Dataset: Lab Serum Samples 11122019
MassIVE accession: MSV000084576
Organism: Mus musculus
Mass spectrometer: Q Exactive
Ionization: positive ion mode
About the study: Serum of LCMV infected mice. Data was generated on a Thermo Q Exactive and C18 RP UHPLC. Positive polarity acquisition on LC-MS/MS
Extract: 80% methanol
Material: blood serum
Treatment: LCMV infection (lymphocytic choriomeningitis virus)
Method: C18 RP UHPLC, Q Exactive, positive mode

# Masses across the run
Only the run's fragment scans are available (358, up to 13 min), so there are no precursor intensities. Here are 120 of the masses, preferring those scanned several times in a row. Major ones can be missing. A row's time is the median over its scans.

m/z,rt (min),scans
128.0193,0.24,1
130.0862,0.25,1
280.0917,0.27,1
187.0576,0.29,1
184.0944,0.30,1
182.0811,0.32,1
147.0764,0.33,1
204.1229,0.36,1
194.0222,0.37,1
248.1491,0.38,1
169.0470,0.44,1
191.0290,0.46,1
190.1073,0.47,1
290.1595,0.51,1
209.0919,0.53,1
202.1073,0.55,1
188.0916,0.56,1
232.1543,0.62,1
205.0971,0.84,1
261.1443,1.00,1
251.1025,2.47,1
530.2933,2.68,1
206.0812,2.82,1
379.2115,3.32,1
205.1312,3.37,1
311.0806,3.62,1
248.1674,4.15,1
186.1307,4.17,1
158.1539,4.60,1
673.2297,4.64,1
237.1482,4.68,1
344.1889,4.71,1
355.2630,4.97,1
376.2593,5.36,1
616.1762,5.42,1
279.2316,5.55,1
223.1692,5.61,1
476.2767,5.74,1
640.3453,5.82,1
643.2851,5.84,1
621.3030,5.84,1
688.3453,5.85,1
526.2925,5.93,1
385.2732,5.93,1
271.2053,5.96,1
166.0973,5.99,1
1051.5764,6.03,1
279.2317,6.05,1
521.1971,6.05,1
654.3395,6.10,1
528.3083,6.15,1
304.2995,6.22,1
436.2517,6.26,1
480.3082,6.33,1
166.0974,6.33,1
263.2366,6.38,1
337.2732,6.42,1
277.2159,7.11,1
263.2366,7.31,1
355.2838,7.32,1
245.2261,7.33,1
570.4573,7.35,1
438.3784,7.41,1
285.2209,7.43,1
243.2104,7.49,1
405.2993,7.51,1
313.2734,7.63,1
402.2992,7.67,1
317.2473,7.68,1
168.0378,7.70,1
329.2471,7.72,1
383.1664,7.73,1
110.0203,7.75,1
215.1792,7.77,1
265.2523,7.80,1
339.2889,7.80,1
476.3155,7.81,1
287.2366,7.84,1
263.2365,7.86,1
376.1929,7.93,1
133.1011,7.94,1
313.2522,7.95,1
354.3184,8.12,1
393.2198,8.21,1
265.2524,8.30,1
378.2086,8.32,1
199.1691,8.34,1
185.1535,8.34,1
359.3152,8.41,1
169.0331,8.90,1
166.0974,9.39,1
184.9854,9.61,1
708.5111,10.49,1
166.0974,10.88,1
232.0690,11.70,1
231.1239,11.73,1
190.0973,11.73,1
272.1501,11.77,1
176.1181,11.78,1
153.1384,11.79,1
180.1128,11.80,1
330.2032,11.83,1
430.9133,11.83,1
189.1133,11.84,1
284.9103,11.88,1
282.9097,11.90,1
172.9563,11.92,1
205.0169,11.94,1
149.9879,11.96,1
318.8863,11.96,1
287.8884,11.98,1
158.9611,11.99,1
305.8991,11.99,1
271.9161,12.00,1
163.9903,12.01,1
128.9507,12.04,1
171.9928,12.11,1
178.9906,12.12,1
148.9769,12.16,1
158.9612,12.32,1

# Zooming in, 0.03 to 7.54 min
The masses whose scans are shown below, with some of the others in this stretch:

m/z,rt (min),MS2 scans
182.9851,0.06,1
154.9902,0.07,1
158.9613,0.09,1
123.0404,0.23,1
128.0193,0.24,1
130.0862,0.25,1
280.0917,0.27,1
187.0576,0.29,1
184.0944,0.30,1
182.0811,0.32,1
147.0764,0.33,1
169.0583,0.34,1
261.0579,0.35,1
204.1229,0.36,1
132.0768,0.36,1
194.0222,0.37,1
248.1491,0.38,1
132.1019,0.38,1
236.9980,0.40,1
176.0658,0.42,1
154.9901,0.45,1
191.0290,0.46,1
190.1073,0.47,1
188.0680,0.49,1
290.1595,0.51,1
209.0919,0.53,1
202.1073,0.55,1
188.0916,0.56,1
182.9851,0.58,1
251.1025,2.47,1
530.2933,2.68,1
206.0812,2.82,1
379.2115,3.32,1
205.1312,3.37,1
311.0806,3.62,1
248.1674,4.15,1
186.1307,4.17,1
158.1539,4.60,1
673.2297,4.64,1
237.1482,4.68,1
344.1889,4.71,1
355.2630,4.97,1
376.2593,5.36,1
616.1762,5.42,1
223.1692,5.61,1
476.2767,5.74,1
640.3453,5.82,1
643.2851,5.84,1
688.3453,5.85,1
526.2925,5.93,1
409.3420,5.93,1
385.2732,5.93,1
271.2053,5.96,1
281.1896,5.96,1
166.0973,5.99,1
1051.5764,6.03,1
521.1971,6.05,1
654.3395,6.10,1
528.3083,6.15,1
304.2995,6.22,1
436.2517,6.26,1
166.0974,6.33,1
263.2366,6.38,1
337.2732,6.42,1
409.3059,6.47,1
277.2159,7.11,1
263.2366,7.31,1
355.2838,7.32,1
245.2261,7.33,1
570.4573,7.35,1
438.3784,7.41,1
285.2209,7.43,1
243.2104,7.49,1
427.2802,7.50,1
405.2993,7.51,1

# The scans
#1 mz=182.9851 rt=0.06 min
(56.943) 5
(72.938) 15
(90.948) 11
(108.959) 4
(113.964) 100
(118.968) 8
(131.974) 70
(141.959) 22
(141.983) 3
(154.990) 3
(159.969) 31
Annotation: Reads as inorganic or metal-containing ion. Estimated probability 0.80.

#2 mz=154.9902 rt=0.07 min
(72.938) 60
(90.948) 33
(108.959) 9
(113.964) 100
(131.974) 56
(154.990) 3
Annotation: Reads as inorganic or metal-containing ion. Estimated probability 0.80.

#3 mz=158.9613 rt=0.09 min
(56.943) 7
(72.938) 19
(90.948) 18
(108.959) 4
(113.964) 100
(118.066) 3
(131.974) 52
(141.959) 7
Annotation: Reads as salt cluster ion. Estimated probability 0.80.

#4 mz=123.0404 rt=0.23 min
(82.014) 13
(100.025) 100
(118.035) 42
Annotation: Likely magnesium adduct ion: MgC4H7N2O+. Estimated probability 0.89.

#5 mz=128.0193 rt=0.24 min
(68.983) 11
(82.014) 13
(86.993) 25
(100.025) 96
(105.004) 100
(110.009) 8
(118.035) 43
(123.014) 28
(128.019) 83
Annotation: Likely magnesium adduct ion: MgC3H6NO3+. Estimated probability 0.73.

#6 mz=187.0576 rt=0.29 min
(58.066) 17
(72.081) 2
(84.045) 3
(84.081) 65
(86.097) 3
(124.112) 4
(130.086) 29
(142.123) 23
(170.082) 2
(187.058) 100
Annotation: No confident formula. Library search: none.

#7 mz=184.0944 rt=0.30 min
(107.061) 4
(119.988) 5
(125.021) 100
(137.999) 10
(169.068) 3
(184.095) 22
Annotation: [M+Na]+ of C7H15NO3; best candidate, uncertain: Carnitine, C[N+](C)(C)CC(O)CC(=O)O. Estimated probability 0.63.
Possible structures for C7H16NO3 [M+Na]+ (probability):
Carnitine, C[N+](C)(C)CC(O)CC(=O)O, p=0.63
none of these, p=0.37
Peak formulas, by exact mass:
m/z 125.021 C4H6NaO3+ (C3H9N lost)
m/z 184.095 precursor

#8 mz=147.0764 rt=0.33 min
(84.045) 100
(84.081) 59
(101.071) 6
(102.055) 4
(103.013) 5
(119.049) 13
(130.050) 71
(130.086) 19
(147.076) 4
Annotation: Neutral formula C5H10N2O3 ([M+H]+); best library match Glutamine, SMILES N=C(O)CCC(N)C(=O)O. Class: Organic acids and derivatives / Carboxylic acids and derivatives.
Peak formulas, by exact mass:
m/z 84.045 C4H6NO+ (CH5NO2 lost)
m/z 101.071 C4H9N2O+ (CH2O2 lost)
m/z 102.055 C4H8NO2+ (CH3NO lost)
m/z 130.050 C5H8NO3+ (NH3 lost)
m/z 147.076 precursor

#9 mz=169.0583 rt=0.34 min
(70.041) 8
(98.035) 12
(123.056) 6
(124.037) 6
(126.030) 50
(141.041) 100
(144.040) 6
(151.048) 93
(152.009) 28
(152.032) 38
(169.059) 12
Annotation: Comes out with scan 8, and the two masses fit one molecule, C5H10N2O3, as [M+H]+ there and [M+Na]+ here. [M+Na]+ of C5H10N2O3, probably Glutamine, NC(=O)CCC(N)C(=O)O. Estimated probability 0.85. Likely class: Carboxylic acids and derivatives.
Possible structures for C5H10N2O3 [M+Na]+ (probability):
Glutamine, NC(=O)CCC(N)C(=O)O, p=0.85
none of these, p=0.15
Peak formulas, by exact mass:
m/z 124.037 C4H7NNaO2+ (CH3NO lost)
m/z 151.048 C5H8N2NaO2+ (H2O lost)
m/z 152.032 C5H7NNaO3+ (NH3 lost)
m/z 169.059 precursor

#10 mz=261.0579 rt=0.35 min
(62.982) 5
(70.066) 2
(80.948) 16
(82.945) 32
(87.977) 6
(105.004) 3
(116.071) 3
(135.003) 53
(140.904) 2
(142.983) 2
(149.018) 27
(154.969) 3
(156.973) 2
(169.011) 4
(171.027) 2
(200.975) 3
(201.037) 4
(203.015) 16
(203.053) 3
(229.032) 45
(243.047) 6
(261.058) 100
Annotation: Ion C8H14NaO8+, likely [M+Na]+ of C8H14O8; structure open.

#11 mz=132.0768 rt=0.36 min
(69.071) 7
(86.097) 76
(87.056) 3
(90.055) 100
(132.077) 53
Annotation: [M+H]+ of C4H9N3O2, probably Creatine, CN(CC(=O)O)C(=N)N. Estimated probability 0.88. Likely class: Carboxylic acids and derivatives.
Possible structures for C4H9N3O2 [M+H]+ (probability):
Creatine, CN(CC(=O)O)C(=N)N, p=0.88
none of these, p=0.12
Peak formulas, by exact mass:
m/z 90.055 C3H8NO2+ (CH2N2 lost)
m/z 132.077 precursor

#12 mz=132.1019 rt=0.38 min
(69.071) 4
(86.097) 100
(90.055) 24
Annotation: [M+H]+ of C6H13NO2; a weak lead is Leucine, CC(C)CC(N)C(=O)O or something close to it. Estimated probability 0.55. Likely class: Carboxylic acids and derivatives.
Peak formulas, by exact mass:
m/z 86.097 C5H12N+ (CH2O2 lost)
m/z 90.055 C3H8NO2+ (C3H6 lost)

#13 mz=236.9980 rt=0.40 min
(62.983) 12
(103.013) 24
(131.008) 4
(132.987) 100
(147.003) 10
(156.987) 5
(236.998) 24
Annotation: Reads as inorganic or metal-containing ion. This scan alone may not settle the call. Estimated probability 0.78.

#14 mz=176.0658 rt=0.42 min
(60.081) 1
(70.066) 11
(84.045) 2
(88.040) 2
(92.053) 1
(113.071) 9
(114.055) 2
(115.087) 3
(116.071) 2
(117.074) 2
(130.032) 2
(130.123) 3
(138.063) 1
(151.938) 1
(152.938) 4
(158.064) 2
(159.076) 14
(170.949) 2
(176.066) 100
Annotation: Elutes with scan 12, and the two masses fit one molecule, C6H13NO2, as [M+H]+ there and [M+2Na-H]+ here. Without that clue: By mass alone: 113.071 C5H9N2O+, 88.040 C3H6NO2+. No confident formula. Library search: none.

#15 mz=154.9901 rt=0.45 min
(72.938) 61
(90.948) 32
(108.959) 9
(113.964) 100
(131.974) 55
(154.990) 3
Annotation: Reads as inorganic or metal-containing ion. Estimated probability 0.80.

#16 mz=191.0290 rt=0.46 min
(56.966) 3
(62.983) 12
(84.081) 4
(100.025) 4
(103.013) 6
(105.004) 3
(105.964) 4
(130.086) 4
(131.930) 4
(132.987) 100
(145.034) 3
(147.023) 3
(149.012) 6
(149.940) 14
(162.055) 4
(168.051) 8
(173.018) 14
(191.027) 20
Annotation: Reads as inorganic or metal-containing ion. Estimated probability 0.80.

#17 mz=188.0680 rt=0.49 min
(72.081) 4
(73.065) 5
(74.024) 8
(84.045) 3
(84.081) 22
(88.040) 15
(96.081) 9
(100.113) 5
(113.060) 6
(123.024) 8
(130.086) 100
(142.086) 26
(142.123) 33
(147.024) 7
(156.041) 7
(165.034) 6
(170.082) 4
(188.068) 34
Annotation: By mass alone: 113.060 C6H9O2+, 96.081 C6H10N+, 88.040 C3H6NO2+, 84.081 C5H10N+. No confident formula. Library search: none.

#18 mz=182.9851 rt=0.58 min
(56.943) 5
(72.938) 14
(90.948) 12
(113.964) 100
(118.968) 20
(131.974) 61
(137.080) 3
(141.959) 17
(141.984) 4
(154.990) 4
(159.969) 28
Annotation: Reads as inorganic or metal-containing ion. Estimated probability 0.80.

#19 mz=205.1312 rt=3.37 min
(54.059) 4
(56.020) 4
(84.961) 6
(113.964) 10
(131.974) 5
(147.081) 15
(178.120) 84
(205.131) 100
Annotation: Composition C10H18N2NaO+; not identified further. This scan alone may not settle the call. Estimated probability 0.92.
Peak formulas, by exact mass:
m/z 178.120 C9H17NNaO+ (HCN lost)
m/z 205.131 precursor

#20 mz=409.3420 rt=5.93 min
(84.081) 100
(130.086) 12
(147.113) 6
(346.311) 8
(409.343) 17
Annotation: Ion C24H45N2O3+, likely [M+H]+ of C24H44N2O3; structure open. Estimated probability 0.99. Likely class: Carboxylic acids and derivatives.
Peak formulas, by exact mass:
m/z 84.081 C5H10N+
m/z 130.086 C6H12NO2+
m/z 147.113 C6H15N2O2+
m/z 346.311 C23H40NO+ (CH5NO2 lost)
m/z 409.343 precursor

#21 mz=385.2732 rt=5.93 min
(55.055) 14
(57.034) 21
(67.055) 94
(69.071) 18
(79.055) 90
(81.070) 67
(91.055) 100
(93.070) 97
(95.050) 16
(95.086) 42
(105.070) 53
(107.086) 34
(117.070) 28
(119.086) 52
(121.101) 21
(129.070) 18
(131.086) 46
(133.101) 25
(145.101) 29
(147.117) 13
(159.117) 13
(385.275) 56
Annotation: Composition C25H37O3+; not identified further. Estimated probability 0.99.
Peak formulas, by exact mass:
m/z 55.055 C4H7+
m/z 57.034 C3H5O+
m/z 67.055 C5H7+
m/z 69.071 C5H9+
m/z 79.055 C6H7+
m/z 81.070 C6H9+
m/z 91.055 C7H7+
m/z 93.070 C7H9+
m/z 95.050 C6H7O+
m/z 95.086 C7H11+
m/z 105.070 C8H9+
m/z 107.086 C8H11+
m/z 117.070 C9H9+
m/z 119.086 C9H11+
m/z 121.101 C9H13+
m/z 129.070 C10H9+
m/z 131.086 C10H11+
m/z 133.101 C10H13+
m/z 145.101 C11H13+
m/z 147.117 C11H15+
m/z 159.117 C12H15+
m/z 385.275 precursor

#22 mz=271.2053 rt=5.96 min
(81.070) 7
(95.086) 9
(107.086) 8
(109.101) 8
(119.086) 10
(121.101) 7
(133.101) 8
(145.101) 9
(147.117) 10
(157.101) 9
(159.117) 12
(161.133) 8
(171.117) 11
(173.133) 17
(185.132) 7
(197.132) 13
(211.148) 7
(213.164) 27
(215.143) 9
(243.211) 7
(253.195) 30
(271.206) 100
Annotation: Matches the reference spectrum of Dehydroepiandrosterone. Formula C19H28O2, ion [M+H-H2O]+, structure CC12CCC3C(CC=C4CC(O)CCC43C)C1CCC2=O.
Peak formulas, by exact mass:
m/z 81.070 C6H9+ (C13H18O lost)
m/z 95.086 C7H11+ (C12H16O lost)
m/z 107.086 C8H11+ (C11H16O lost)
m/z 109.101 C8H13+ (C11H14O lost)
m/z 119.086 C9H11+ (C10H16O lost)
m/z 121.101 C9H13+ (C10H14O lost)
m/z 133.101 C10H13+ (C9H14O lost)
m/z 145.101 C11H13+ (C8H14O lost)
m/z 147.117 C11H15+ (C8H12O lost)
m/z 157.101 C12H13+ (C7H14O lost)
m/z 159.117 C12H15+ (C7H12O lost)
m/z 161.133 C12H17+ (C7H10O lost)
m/z 171.117 C13H15+ (C6H12O lost)
m/z 173.133 C13H17+ (C6H10O lost)
m/z 185.132 C14H17+ (C5H10O lost)
m/z 197.132 C15H17+ (C4H10O lost)
m/z 211.148 C16H19+ (C3H8O lost)
m/z 213.164 C16H21+ (C3H6O lost)
m/z 215.143 C15H19O+ (C4H8 lost)
m/z 243.211 C18H27+ (CO lost)
m/z 253.195 C19H25+ (H2O lost)
m/z 271.206 precursor

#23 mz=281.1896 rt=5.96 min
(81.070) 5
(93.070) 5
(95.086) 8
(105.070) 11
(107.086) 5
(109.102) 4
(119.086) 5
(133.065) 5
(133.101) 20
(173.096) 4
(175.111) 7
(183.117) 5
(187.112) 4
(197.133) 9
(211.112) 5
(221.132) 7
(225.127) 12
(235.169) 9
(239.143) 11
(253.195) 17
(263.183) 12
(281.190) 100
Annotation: Composition C20H25O+; not identified further. Estimated probability 1.00.
Peak formulas, by exact mass:
m/z 81.070 C6H9+
m/z 93.070 C7H9+ (C13H16O lost)
m/z 95.086 C7H11+ (C13H14O lost)
m/z 105.070 C8H9+ (C12H16O lost)
m/z 107.086 C8H11+ (C12H14O lost)
m/z 109.102 C8H13+ (C12H12O lost)
m/z 119.086 C9H11+ (C11H14O lost)
m/z 133.065 C9H9O+ (C11H16 lost)
m/z 133.101 C10H13+ (C10H12O lost)
m/z 173.096 C12H13O+ (C8H12 lost)
m/z 175.111 C12H15O+ (C8H10 lost)
m/z 183.117 C14H15+ (C6H10O lost)
m/z 187.112 C13H15O+ (C7H10 lost)
m/z 197.133 C15H17+ (C5H8O lost)
m/z 211.112 C15H15O+ (C5H10 lost)
m/z 225.127 C16H17O+ (C4H8 lost)
m/z 239.143 C17H19O+ (C3H6 lost)
m/z 253.195 C19H25+ (CO lost)
m/z 281.190 precursor

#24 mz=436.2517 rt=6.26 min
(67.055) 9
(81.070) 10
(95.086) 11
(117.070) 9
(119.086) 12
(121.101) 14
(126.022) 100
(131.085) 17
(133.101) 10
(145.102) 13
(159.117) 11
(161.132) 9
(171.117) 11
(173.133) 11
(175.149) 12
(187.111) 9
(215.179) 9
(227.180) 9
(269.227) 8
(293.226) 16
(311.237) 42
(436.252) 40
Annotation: A weak lead: FA 22:6 amide of taurine, C24H37NO4S, [M+H]+. Estimated probability 0.67.
Peak formulas, by exact mass:
m/z 67.055 C5H7+
m/z 81.070 C6H9+
m/z 95.086 C7H11+
m/z 117.070 C9H9+
m/z 119.086 C9H11+
m/z 121.101 C9H13+
m/z 126.022 C2H8NO3S+
m/z 131.085 C10H11+
m/z 133.101 C10H13+
m/z 145.102 C11H13+
m/z 159.117 C12H15+
m/z 161.132 C12H17+
m/z 171.117 C13H15+
m/z 173.133 C13H17+
m/z 175.149 C13H19+
m/z 187.111 C13H15O+
m/z 215.179 C16H23+
m/z 227.180 C17H23+
m/z 269.227 C20H29+ (C4H9NO4S lost)
m/z 293.226 C22H29+
m/z 311.237 C22H31O+ (C2H7NO3S lost)
m/z 436.252 precursor

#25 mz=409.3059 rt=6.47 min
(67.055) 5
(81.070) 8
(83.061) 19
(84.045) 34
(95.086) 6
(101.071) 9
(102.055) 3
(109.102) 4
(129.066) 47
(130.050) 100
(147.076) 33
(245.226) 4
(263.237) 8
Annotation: A weak lead: FA 18:2 amide of glutamine, C23H40N2O4, [M+H]+. Estimated probability 0.55.
Peak formulas, by exact mass:
m/z 67.055 C5H7+
m/z 81.070 C6H9+
m/z 83.061 C4H7N2+
m/z 84.045 C4H6NO+
m/z 95.086 C7H11+
m/z 101.071 C4H9N2O+
m/z 129.066 C5H9N2O2+
m/z 130.050 C5H8NO3+
m/z 147.076 C5H11N2O3+
m/z 263.237 C18H31O+ (C5H10N2O3 lost)

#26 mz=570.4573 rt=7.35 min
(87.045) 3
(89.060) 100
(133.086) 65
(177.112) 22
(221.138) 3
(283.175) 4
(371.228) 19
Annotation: Ion C29H64NO9+, likely [M+NH4]+ of C29H60O9; structure open. Estimated probability 0.96. Likely class: Organooxygen compounds.
Possible structures for C29H60O9 [M+NH4]+ (probability):
CCCCCCCCCCCC(C)OCCOCCOCCOCCOCCOCCOCCOCCO, p=0.26
CCCCCCCCCCCCCOCCOCCOCCOCCOCCOCCOCCOCCO, p=0.14
CCCCCCCCCCC(CC)OCCOCCOCCOCCOCCOCCOCCOCCO (in silico), p=0.04
CCCCCCC(CCCCCC)OCCOCCOCCOCCOCCOCCOCCOCCO (in silico), p=0.03
none of these, p=0.53
Peak formulas, by exact mass:
m/z 89.060 C4H9O2+
m/z 133.086 C6H13O3+
m/z 177.112 C8H17O4+
m/z 283.175 C12H27O7+
m/z 371.228 C16H35O9+ (C13H29N lost)

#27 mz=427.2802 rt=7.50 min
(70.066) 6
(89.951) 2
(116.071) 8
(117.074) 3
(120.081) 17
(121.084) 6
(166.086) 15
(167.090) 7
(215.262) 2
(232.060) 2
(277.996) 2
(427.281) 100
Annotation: By mass alone: 120.081 C8H10N+, 116.071 C5H10NO2+, 70.066 C4H8N+. Formula candidates: C22H39N2O6+ 0.42. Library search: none.

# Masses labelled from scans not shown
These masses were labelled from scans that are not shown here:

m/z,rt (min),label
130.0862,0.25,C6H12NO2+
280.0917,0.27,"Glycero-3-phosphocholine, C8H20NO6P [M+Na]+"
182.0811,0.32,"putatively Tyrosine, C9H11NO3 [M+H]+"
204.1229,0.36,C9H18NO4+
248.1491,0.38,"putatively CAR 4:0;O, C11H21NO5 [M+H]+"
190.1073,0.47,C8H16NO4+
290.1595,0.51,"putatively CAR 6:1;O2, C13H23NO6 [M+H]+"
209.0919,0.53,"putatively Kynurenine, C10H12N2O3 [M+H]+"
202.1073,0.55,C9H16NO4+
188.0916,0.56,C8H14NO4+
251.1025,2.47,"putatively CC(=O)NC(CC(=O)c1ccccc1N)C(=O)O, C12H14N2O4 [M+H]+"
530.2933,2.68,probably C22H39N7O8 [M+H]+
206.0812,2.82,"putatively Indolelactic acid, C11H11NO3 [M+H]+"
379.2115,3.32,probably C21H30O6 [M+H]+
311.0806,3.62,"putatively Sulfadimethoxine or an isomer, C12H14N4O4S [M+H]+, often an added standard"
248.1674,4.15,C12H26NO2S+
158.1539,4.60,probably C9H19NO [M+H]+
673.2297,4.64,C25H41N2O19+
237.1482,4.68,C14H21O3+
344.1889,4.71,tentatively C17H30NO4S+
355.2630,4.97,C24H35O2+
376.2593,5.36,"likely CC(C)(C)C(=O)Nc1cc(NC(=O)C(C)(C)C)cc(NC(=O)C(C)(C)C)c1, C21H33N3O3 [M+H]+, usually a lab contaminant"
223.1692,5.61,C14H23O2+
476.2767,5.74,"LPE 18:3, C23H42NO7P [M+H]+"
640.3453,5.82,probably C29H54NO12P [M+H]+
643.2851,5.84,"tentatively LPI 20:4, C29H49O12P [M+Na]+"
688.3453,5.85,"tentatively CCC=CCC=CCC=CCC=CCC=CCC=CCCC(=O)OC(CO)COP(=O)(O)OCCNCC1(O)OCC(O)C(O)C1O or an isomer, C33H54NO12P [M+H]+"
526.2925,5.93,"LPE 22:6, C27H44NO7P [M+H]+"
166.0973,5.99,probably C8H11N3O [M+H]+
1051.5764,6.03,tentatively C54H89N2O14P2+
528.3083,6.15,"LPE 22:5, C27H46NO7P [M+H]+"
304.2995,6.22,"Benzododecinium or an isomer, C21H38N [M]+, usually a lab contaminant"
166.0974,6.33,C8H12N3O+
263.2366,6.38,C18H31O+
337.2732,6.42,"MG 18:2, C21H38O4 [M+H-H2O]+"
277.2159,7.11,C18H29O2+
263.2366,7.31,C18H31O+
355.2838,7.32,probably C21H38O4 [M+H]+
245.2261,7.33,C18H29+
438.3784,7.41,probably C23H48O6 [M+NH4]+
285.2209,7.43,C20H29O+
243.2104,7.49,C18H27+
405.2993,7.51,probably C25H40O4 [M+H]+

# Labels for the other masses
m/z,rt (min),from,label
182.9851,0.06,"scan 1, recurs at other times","probably an inorganic or metal-containing ion (perhaps background, or a peak's tail)"
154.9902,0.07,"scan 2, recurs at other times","probably an inorganic or metal-containing ion (perhaps background, or a peak's tail)"
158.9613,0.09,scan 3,probably a salt cluster ion
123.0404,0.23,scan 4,probably a magnesium adduct ion
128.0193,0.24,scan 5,probably a magnesium adduct ion
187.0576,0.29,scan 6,no label
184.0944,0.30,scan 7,"tentatively Carnitine, C7H15NO3 [M+Na]+"
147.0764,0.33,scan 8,"putatively Glutamine, C5H10N2O3 [M+H]+"
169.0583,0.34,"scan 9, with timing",probably [M+Na]+ of the molecule that gives 147.0764 (putatively Glutamine)
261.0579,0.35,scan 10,probably C8H14O8 [M+Na]+
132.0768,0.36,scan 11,"likely Creatine, C4H9N3O2 [M+H]+"
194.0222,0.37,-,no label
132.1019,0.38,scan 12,"tentatively Leucine or an isomer, C6H13NO2 [M+H]+"
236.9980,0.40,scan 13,probably an inorganic or metal-containing ion
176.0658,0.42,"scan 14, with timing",probably [M+2Na-H]+ of the molecule that gives 132.1019 (tentatively Leucine or an isomer)
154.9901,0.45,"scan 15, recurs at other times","probably an inorganic or metal-containing ion (perhaps background, or a peak's tail)"
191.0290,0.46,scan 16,probably an inorganic or metal-containing ion
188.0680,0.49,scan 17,no label
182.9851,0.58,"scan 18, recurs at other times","probably an inorganic or metal-containing ion (perhaps background, or a peak's tail)"
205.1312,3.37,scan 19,probably C10H18N2NaO+
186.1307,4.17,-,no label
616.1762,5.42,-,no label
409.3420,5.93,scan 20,probably C24H44N2O3 [M+H]+
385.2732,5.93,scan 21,C25H37O3+
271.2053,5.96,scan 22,"putatively Dehydroepiandrosterone, C19H28O2 [M+H-H2O]+"
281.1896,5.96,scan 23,C20H25O+
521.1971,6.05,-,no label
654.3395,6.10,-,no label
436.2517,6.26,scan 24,"tentatively FA 22:6 amide of taurine, C24H37NO4S [M+H]+"
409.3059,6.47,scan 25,"tentatively FA 18:2 amide of glutamine, C23H40N2O4 [M+H]+"
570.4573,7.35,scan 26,probably C29H60O9 [M+NH4]+
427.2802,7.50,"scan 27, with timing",probably [M+Na]+ of the molecule that gives 405.2993 (C25H40O4)

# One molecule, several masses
- At 0.33 min, 2 masses probably come from one molecule, putatively Glutamine (C5H10N2O3): 147.0764 [M+H]+ and 169.0583 [M+Na]+.
- At 0.38 min, 2 masses probably come from one molecule, tentatively Leucine or an isomer (C6H13NO2): 132.1019 [M+H]+ and 176.0658 [M+2Na-H]+.
- At 7.51 min, 2 masses probably come from one molecule, C25H40O4: 405.2993 [M+H]+ and 427.2802 [M+Na]+.